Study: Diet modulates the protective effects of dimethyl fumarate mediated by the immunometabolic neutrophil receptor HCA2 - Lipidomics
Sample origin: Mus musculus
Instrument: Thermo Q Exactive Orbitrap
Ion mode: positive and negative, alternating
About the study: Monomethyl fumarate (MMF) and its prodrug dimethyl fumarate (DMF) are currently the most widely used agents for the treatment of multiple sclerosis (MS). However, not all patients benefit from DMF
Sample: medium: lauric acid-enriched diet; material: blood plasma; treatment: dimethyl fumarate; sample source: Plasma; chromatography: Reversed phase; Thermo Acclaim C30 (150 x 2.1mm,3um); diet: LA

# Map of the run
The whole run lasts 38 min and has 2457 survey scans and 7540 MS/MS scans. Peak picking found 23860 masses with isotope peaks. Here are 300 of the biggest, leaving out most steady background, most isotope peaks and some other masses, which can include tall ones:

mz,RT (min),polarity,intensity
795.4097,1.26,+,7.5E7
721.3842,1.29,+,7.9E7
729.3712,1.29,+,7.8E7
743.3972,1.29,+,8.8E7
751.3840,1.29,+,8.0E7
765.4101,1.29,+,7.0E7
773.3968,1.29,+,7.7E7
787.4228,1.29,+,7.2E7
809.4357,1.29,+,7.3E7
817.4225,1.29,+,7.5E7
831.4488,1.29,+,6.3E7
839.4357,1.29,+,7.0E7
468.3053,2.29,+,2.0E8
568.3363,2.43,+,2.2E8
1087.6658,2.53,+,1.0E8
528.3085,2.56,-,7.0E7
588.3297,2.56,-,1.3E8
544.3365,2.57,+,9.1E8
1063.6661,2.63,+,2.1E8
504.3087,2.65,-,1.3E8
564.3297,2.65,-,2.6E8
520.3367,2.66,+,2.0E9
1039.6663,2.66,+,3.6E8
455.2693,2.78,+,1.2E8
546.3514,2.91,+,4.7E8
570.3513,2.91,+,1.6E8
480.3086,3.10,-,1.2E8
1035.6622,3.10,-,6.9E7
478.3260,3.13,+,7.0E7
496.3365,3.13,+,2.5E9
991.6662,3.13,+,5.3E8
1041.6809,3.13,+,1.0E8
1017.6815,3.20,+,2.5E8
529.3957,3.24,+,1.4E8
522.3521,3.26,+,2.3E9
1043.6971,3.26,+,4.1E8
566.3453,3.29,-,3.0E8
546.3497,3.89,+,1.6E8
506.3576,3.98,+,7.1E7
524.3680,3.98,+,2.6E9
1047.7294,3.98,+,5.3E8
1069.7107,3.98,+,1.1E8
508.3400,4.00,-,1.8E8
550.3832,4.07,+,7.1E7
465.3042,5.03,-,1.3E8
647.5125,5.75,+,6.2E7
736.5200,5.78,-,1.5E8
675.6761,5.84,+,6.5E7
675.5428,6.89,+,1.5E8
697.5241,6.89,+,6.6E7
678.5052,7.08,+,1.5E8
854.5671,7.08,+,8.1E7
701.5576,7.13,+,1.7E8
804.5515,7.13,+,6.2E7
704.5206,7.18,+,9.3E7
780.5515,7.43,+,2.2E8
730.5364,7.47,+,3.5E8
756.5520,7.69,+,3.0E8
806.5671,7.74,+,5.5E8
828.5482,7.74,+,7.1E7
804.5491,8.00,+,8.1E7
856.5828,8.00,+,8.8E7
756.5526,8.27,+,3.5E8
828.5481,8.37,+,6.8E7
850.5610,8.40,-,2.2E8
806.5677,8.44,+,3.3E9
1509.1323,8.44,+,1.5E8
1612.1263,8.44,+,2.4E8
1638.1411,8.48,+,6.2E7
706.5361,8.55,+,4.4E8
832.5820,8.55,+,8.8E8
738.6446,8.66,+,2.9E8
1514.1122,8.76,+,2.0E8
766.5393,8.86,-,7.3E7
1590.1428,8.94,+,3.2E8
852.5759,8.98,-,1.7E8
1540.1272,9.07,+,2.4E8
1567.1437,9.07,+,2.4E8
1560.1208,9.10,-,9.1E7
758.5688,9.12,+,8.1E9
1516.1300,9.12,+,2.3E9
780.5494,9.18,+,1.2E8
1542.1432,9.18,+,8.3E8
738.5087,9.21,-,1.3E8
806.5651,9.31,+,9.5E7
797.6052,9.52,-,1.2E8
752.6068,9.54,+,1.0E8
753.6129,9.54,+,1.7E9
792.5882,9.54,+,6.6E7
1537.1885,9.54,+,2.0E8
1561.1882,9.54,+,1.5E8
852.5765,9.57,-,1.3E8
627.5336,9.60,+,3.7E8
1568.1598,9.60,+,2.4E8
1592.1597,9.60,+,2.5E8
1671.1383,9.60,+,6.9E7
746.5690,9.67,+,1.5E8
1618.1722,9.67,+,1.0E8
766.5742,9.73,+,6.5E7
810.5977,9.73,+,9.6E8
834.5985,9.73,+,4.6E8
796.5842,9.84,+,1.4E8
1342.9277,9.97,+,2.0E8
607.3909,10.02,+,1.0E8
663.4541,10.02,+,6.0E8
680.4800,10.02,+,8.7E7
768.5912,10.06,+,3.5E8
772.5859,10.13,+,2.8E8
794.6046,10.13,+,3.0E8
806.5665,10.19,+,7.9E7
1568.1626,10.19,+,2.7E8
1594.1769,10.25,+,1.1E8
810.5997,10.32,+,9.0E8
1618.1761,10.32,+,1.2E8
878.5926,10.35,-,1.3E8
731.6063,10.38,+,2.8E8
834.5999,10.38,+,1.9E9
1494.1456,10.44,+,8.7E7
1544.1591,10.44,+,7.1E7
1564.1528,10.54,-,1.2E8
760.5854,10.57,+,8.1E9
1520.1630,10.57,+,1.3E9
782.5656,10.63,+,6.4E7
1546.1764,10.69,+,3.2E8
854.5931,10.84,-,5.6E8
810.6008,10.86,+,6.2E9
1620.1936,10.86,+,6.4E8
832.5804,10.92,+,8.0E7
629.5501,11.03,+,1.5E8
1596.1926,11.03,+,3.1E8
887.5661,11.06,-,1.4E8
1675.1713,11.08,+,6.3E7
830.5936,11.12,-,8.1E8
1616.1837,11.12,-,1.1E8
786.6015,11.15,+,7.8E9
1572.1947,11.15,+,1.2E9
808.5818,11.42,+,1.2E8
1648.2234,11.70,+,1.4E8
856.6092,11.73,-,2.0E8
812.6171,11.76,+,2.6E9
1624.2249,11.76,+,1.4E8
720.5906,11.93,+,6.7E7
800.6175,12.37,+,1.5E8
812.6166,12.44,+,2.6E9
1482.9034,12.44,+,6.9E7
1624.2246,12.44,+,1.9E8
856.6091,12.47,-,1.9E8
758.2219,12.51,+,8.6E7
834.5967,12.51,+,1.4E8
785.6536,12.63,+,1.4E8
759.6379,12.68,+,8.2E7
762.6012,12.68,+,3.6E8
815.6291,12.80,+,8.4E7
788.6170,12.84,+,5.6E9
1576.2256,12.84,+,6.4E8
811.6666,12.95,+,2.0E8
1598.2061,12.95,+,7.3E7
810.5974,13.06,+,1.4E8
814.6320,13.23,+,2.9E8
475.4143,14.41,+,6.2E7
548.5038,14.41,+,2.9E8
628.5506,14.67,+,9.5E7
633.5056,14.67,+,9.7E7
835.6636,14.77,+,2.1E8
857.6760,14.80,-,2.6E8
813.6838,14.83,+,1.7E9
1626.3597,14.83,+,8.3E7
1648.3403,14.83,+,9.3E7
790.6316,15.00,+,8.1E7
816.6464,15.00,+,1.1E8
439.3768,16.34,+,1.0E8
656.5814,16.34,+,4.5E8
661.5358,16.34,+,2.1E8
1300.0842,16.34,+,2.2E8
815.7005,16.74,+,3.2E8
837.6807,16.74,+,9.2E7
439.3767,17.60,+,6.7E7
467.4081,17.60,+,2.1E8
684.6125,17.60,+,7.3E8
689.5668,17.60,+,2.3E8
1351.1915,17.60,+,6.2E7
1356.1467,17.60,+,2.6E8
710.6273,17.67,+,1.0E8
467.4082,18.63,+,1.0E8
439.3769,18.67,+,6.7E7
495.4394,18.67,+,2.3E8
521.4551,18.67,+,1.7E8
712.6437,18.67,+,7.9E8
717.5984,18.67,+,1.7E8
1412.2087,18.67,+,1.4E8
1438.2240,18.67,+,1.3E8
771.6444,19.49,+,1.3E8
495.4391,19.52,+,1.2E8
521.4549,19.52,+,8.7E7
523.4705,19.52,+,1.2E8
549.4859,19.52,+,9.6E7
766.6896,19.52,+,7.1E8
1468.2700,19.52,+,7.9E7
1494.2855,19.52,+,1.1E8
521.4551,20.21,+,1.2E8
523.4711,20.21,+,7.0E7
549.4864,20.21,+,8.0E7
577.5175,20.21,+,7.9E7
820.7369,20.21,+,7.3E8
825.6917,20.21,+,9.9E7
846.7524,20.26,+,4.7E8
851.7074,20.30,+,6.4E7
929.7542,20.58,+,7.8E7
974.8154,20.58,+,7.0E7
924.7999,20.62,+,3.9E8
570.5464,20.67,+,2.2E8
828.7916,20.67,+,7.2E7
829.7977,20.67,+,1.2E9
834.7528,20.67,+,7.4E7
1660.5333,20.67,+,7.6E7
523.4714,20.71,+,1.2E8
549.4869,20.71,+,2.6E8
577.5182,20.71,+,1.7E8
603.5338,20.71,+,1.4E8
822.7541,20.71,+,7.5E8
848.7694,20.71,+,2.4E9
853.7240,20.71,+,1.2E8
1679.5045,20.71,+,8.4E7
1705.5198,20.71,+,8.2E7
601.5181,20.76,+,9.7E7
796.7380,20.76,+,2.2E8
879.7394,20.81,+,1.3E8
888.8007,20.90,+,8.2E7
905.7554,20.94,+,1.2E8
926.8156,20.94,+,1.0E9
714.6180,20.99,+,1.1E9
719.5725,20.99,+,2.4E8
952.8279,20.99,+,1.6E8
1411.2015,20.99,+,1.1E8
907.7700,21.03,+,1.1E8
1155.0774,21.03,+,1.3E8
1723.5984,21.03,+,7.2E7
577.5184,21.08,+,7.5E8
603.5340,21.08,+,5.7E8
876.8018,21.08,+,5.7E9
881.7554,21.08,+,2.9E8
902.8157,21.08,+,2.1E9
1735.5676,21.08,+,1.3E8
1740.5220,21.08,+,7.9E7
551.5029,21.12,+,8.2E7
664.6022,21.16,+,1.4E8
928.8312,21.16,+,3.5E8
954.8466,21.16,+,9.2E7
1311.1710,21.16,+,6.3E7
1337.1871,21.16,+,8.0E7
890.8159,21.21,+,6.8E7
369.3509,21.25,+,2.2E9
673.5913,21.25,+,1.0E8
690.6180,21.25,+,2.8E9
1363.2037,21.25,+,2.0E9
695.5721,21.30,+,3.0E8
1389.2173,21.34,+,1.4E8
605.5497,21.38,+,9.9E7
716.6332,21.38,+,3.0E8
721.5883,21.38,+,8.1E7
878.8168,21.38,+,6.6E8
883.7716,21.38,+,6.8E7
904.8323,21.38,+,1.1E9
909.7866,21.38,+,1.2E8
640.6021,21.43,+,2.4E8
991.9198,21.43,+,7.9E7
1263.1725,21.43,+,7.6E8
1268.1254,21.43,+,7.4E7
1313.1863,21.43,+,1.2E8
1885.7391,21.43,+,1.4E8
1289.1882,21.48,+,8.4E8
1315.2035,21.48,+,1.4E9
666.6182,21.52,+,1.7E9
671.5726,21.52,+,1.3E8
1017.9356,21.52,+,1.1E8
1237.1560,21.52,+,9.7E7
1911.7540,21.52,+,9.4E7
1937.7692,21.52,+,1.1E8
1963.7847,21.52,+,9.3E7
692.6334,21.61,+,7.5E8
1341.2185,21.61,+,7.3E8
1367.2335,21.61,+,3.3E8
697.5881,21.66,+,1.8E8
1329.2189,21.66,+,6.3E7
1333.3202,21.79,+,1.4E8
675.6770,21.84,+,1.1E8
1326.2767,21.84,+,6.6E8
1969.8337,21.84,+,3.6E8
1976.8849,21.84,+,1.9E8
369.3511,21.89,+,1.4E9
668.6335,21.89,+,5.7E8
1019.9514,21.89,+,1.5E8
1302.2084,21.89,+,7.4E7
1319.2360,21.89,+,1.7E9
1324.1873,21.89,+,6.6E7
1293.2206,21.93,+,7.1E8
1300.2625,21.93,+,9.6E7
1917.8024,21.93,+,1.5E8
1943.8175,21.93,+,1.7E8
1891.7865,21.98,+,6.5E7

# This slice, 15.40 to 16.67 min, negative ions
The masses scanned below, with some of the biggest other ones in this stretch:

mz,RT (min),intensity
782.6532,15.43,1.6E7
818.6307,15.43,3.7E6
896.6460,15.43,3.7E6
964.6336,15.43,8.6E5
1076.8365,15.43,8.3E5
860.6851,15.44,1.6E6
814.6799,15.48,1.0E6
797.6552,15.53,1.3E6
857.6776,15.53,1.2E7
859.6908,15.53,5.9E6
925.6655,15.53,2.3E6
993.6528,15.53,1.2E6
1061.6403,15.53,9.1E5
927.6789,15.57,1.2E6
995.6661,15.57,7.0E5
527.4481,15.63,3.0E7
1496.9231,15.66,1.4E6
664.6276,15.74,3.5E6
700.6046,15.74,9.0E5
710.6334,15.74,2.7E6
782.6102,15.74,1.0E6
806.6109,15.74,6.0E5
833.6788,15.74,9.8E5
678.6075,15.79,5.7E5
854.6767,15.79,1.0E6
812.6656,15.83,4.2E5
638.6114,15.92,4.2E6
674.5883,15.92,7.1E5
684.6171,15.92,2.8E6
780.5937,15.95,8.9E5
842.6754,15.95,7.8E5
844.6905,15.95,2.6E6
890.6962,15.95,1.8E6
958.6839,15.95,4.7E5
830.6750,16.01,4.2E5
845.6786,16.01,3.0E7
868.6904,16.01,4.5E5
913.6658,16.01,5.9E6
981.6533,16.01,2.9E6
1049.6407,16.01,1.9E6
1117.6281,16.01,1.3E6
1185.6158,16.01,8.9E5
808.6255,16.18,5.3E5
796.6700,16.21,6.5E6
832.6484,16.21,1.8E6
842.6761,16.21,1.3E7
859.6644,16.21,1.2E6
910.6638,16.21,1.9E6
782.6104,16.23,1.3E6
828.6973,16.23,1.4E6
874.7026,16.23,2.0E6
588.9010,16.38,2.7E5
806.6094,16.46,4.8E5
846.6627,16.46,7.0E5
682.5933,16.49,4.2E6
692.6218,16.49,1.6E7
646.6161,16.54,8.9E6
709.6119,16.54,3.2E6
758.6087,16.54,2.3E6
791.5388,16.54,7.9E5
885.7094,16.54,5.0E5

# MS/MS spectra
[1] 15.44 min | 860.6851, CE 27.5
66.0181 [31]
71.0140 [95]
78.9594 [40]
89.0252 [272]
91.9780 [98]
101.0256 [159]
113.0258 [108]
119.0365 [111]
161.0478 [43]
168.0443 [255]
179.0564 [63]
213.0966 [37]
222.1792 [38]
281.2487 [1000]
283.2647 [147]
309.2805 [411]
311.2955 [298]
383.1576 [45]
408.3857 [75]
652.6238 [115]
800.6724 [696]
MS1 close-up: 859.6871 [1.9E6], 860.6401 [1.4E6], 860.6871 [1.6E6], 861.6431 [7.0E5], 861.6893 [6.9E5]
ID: Mass differences fit C2H4O2 to 800.6724. Small ions: 113.0258 C5H5O3-, 89.0252 C3H5O3-, 71.0140 C3H3O2-. Commonly read as 89.0252 (lactate), though other structures fit. Formula: undetermined. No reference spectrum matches.

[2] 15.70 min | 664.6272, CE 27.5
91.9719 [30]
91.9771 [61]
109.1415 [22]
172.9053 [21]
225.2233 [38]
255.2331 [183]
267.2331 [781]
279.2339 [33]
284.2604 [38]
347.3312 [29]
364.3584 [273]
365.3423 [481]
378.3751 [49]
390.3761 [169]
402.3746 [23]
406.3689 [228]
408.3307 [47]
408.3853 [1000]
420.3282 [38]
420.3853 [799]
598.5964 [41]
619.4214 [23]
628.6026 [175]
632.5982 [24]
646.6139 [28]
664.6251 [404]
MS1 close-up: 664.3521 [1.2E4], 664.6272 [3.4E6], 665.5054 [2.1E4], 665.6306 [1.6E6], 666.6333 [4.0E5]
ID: The ion is C42H82NO4-. Likely class: Sphingolipids.

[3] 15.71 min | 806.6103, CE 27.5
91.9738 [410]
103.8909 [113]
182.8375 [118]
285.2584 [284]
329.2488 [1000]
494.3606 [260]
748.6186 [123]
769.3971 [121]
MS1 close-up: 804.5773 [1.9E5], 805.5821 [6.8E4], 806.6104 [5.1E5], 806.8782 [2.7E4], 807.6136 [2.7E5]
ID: Tentatively the lipid PE O-42:5 (C47H86NO7P, [M-H]-). A better scan would help confirm this.

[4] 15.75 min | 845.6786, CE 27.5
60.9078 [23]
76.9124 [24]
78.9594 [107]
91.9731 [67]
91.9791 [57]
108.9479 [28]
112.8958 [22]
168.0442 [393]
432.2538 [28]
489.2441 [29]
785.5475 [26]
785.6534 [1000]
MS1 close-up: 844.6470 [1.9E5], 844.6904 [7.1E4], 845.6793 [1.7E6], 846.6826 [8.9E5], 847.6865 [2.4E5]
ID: sphingomyelin; SM 41:1;O2; C46H93N2O6P; [M+HCOO]-.

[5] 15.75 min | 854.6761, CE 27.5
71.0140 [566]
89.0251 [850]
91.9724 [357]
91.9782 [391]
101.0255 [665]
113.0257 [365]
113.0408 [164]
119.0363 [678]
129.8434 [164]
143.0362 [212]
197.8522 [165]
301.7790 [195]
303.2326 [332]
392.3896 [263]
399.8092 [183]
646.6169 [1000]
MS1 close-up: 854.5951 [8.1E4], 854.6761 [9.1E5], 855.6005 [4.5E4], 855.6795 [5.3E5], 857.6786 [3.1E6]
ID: Best ion formula, uncertain: C49H92NO10-. A better scan would help confirm this.

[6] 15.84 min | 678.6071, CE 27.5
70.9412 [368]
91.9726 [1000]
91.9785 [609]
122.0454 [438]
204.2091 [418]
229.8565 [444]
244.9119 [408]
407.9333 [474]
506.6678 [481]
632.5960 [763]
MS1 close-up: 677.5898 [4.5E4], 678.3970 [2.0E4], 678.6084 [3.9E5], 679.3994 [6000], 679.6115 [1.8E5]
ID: Reads as inorganic or metal-containing ion.

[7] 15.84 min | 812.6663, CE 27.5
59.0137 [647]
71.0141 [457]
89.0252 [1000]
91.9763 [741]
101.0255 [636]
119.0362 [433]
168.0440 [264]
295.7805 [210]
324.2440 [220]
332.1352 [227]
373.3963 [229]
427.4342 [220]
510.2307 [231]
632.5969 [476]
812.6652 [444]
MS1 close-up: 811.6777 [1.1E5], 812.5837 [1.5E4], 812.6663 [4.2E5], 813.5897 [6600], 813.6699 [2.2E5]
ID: Probably HexCer 41:1;O3, C47H91NO9, as [M-H]-. A better scan would help confirm this.

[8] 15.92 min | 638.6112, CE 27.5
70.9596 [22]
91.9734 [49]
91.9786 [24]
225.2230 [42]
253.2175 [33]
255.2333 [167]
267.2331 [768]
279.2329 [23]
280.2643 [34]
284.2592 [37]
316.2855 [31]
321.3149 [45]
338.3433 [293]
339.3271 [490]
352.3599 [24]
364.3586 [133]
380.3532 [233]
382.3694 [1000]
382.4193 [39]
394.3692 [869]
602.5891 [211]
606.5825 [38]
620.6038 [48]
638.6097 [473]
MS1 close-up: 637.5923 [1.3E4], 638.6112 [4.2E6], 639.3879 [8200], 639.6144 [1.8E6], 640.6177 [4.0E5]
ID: Mass differences fit 2 H2O to 602.5891. Best ion formula, uncertain: C40H80NO4-. Another ion of the same compound would help confirm this.

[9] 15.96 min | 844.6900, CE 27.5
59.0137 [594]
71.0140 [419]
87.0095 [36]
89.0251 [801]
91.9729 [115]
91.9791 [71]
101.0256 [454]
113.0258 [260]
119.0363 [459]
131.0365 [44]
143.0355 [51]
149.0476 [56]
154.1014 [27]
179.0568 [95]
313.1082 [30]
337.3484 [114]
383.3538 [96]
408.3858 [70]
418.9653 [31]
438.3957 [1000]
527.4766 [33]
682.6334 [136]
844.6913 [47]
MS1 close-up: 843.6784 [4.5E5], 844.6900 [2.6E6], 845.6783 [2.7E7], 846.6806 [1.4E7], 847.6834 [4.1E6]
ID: Likely formula C48H95NO10 ([M-H]-, ion C48H94NO10-).

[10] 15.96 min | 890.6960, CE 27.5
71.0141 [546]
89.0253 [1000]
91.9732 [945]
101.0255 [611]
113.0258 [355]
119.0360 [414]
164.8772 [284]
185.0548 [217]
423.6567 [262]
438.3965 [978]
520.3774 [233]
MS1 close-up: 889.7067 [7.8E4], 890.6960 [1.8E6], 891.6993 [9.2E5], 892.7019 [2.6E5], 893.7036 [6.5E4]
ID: Elutes with scan 9, and the two masses fit one molecule, C48H95NO10, as [M-H]- there and [M+HCOO]- here. So this ion is probably C49H96NO12-.

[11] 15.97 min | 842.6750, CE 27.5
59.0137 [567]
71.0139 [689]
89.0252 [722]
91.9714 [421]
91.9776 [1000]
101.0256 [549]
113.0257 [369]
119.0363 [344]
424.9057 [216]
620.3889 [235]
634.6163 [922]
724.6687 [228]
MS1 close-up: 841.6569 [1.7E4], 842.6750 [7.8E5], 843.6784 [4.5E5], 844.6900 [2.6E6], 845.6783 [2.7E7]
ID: Best ion formula, uncertain: C48H92NO10-.

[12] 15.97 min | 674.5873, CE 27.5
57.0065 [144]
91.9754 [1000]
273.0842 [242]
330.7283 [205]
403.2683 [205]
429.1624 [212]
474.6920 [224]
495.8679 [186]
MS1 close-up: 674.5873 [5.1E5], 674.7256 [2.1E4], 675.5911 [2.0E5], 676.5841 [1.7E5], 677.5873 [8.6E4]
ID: Appears at about the same time as scan 8, and the two masses fit one molecule, C40H81NO4, as [M-H]- there and [M+Cl]- here. From this scan alone: Formula candidates: C39H80NO7- 0.08. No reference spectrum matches.

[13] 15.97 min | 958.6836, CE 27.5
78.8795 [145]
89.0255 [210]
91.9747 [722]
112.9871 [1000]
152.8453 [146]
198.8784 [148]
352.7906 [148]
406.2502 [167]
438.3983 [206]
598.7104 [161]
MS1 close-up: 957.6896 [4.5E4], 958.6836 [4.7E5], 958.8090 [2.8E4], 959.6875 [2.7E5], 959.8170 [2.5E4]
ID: Comes out with scan 9, and together they fit one molecule, C48H95NO10, as [M-H]- there and [M+CF3COO]- here. Without that clue: Best ion formula, uncertain: C50H97NNaO14-. Another ion of the same compound would help confirm this.

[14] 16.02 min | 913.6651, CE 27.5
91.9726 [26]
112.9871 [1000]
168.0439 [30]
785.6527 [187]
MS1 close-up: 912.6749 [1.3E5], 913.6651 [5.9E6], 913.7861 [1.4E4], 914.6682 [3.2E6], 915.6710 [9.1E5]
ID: This mass peaks at the same time as that of scan 4, and together they fit one molecule, C46H93N2O6P, as [M+HCOO]- there and [M+HCOO+HCOONa]- here. The ion is then C48H95N2NaO10P-.

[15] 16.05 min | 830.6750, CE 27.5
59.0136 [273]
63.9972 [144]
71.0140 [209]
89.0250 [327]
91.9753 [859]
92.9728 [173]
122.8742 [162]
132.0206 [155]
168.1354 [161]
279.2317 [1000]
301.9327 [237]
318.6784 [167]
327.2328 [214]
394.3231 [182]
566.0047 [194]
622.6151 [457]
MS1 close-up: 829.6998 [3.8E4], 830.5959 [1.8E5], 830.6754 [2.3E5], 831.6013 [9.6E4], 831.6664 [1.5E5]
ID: Best ion formula, uncertain: C47H92NO10-. A better scan would help confirm this.

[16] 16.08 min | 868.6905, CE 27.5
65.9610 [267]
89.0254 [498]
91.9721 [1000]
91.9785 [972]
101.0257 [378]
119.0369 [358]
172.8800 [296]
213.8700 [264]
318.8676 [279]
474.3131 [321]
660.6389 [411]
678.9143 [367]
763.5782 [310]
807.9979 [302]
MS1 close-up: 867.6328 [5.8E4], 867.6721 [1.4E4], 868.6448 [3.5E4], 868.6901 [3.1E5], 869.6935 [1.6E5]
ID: Best ion formula, uncertain: C50H94NO10-. Much of the strong signal is not assigned to this ion.

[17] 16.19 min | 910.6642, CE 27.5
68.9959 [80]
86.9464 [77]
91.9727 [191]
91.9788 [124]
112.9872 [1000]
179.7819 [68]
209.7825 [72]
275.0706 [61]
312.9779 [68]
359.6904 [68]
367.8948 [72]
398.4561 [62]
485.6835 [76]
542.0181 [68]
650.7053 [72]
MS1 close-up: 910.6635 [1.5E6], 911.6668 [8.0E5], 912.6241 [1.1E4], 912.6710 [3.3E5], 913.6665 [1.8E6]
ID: Best ion formula, uncertain: C49H93NNaO12-. Another ion of the same compound would help confirm this.

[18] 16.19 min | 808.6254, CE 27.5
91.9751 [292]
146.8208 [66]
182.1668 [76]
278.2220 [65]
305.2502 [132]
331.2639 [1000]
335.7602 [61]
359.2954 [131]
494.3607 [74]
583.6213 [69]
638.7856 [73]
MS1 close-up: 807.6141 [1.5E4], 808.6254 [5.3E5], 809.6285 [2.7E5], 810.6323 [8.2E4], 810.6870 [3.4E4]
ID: Tentatively the lipid PE O-42:4 (C47H88NO7P, [M-H]-).

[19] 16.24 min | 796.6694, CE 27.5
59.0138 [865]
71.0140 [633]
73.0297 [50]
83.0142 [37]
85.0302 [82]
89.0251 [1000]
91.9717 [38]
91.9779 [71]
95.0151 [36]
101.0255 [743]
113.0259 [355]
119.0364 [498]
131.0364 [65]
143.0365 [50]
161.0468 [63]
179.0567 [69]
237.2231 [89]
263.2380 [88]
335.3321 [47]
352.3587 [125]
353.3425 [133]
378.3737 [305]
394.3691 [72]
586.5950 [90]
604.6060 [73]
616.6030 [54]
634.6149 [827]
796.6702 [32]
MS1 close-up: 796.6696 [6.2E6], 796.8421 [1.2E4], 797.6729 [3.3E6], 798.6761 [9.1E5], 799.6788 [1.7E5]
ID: Lipid HexCer 41:1;O2 (C47H91NO8, [M-H]-); chains and positions are not fixed.

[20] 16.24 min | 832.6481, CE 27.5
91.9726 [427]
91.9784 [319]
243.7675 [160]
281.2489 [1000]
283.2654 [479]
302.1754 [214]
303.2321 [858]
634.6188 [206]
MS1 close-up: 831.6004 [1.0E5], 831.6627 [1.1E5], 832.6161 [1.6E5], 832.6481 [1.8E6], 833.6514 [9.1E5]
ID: Appears at about the same time as scan 19, and the two masses fit one molecule, C47H91NO8, as [M-H]- there and [M+Cl]- here. Probably HexCer 41:1;O2, C47H91NO8, as [M+Cl]-. Another ion of the same compound would help confirm this.

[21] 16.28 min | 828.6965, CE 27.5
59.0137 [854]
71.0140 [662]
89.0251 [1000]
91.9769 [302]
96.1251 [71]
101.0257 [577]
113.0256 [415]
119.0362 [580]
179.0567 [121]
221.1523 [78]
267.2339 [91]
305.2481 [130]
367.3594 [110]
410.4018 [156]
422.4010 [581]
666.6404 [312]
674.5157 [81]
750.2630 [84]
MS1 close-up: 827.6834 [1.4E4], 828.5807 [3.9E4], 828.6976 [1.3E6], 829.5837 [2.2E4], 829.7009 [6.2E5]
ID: Small ions: 113.0256 C5H5O3-, 89.0251 C3H5O3-, 71.0140 C3H3O2-, 59.0137 C2H3O2-. Commonly read as 113.0256 (hexuronic acid or hexose fragment), 89.0251 (lactate), though other structures fit. Formula: undetermined. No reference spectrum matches.

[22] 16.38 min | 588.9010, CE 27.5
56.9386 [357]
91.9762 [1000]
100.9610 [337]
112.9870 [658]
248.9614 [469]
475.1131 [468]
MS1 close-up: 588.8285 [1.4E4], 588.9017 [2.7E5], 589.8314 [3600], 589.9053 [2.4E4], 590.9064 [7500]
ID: Reads as inorganic or metal-containing ion. A better scan would help confirm this.

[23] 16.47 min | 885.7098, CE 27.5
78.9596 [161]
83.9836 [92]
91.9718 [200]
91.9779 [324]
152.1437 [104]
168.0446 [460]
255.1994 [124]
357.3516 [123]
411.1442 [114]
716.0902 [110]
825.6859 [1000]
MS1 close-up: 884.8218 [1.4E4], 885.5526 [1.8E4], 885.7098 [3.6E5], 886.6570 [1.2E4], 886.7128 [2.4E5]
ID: SM 44:2;O2, C49H97N2O6P, [M+HCOO]-; sphingomyelin by its class-specific fragments. Only the total of carbons and double bonds is known.

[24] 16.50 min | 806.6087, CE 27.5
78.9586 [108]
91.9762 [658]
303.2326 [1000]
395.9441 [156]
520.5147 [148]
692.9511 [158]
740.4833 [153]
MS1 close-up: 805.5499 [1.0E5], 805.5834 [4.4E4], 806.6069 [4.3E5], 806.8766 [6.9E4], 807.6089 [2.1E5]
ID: Likely formula C47H86NO7P ([M-H]-, ion C47H85NO7P-). A better scan would help confirm this.

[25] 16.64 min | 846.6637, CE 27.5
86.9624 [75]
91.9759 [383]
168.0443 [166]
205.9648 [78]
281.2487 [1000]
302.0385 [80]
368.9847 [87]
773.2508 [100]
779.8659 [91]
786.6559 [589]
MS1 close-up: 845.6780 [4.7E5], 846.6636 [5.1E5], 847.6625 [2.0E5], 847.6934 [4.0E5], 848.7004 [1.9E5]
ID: Likely formula C46H92NO7P ([M+HCOO]-, ion C47H93NO9P-).

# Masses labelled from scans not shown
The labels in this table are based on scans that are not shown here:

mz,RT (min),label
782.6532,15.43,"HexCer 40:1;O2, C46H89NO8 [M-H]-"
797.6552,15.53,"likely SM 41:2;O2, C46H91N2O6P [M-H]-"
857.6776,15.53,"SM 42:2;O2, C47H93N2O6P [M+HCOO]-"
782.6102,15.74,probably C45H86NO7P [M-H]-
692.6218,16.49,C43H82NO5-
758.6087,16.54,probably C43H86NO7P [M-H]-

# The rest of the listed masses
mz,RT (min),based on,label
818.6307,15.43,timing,probably [M+Cl]- of the molecule that gives 782.6532 (HexCer 40:1;O2)
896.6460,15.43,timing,probably [M+CF3COO]- of the molecule that gives 782.6532 (HexCer 40:1;O2)
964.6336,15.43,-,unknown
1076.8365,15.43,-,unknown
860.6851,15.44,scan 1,unknown
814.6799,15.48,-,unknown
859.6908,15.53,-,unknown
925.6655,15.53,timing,probably [M+HCOO+HCOONa]- of the molecule that gives 857.6776 (SM 42:2;O2)
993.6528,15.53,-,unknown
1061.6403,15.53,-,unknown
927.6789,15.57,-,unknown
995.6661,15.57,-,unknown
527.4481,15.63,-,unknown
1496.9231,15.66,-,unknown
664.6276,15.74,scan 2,"C42H82NO4-, which with 710.6334 and 700.6046 fits [M-H]- of C42H83NO4"
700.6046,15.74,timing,probably [M+Cl]- of the molecule that gives 664.6276 (C42H83NO4)
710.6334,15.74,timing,probably [M+HCOO]- of the molecule that gives 664.6276 (C42H83NO4)
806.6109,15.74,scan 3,"tentatively PE O-42:5, C47H86NO7P [M-H]-"
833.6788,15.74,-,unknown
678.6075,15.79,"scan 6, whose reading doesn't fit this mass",unknown
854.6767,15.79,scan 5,tentatively C49H92NO10-
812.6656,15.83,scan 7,"likely HexCer 41:1;O3, C47H91NO9 [M-H]-"
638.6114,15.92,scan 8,"tentatively C40H80NO4-, which with 684.6171 and 674.5883 fits [M-H]- of C40H81NO4"
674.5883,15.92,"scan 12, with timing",probably [M+Cl]- of the molecule that gives 638.6114 (tentatively C40H81NO4)
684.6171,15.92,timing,probably [M+HCOO]- of the molecule that gives 638.6114 (tentatively C40H81NO4)
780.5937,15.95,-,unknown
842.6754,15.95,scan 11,tentatively C48H92NO10-
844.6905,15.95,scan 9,probably C48H95NO10 [M-H]-
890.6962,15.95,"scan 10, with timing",probably [M+HCOO]- of the molecule that gives 844.6905 (C48H95NO10)
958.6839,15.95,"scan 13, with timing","tentatively C50H97NNaO14-, though it may just be [M+CF3COO]- of the molecule that gives 844.6905 (C48H95NO10)"
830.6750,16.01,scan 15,tentatively C47H92NO10-
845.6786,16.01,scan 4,"SM 41:1;O2, C46H93N2O6P [M+HCOO]-"
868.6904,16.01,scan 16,tentatively C50H94NO10- (the spectrum may be mixed)
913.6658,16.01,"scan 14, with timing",probably [M+HCOO+HCOONa]- of the molecule that gives 845.6786 (SM 41:1;O2)
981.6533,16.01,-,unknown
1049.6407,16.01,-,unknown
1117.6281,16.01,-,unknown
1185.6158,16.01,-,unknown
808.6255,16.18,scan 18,"tentatively PE O-42:4, C47H88NO7P [M-H]-"
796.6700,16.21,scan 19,"HexCer 41:1;O2, C47H91NO8 [M-H]-"
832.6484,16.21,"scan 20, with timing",probably [M+Cl]- of the molecule that gives 796.6700 (HexCer 41:1;O2)
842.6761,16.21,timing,probably [M+HCOO]- of the molecule that gives 796.6700 (HexCer 41:1;O2)
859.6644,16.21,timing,probably [M+NO3]- of the molecule that gives 796.6700 (HexCer 41:1;O2)
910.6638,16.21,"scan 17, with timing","tentatively C49H93NNaO12-, though it may just be [M+CF3COO]- of the molecule that gives 796.6700 (HexCer 41:1;O2)"
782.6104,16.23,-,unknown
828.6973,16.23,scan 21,unknown
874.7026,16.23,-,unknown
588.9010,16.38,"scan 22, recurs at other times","probably an inorganic or metal-containing ion (perhaps background, or a peak's tail)"
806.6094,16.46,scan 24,probably C47H86NO7P [M-H]-
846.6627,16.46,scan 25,probably C46H92NO7P [M+HCOO]-
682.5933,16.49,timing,probably [M+Cl]- of the molecule that gives 692.6218 (C42H81NO3)
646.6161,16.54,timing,probably [M-H]- of the molecule that gives 692.6218 (C42H81NO3)
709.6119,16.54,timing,probably [M+NO3]- of the molecule that gives 692.6218 (C42H81NO3)
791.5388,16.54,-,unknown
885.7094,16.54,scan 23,"SM 44:2;O2, C49H97N2O6P [M+HCOO]-"

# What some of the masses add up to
- At 15.43 min, 3 masses probably come from one molecule, HexCer 40:1;O2 (C46H89NO8): 782.6532 [M-H]-, 818.6307 [M+Cl]- and 896.6460 [M+CF3COO]-.
- At 15.53 min, 2 masses probably come from one molecule, SM 42:2;O2 (C47H93N2O6P): 857.6776 [M+HCOO]- and 925.6655 [M+HCOO+HCOONa]-.
- At 15.74 min, 3 masses probably come from one molecule, C42H83NO4: 664.6276 [M-H]-, 710.6334 [M+HCOO]- and 700.6046 [M+Cl]-.
- At 15.92 min, 3 masses probably come from one molecule, C40H81NO4: 638.6114 [M-H]-, 684.6171 [M+HCOO]- and 674.5883 [M+Cl]-.
- At 15.95 min, 2 masses probably come from one molecule, C48H95NO10: 844.6905 [M-H]- and 890.6962 [M+HCOO]-.
- At 16.01 min, 2 masses probably come from one molecule, SM 41:1;O2 (C46H93N2O6P): 845.6786 [M+HCOO]- and 913.6658 [M+HCOO+HCOONa]-.
- At 16.21 min, 4 masses probably come from one molecule, HexCer 41:1;O2 (C47H91NO8): 796.6700 [M-H]-, 842.6761 [M+HCOO]-, 832.6484 [M+Cl]- and 859.6644 [M+NO3]-.
- At 16.49 min, 4 masses probably come from one molecule, C42H81NO3: 692.6218 [M+HCOO]-, 646.6161 [M-H]-, 682.5933 [M+Cl]- and 709.6119 [M+NO3]-.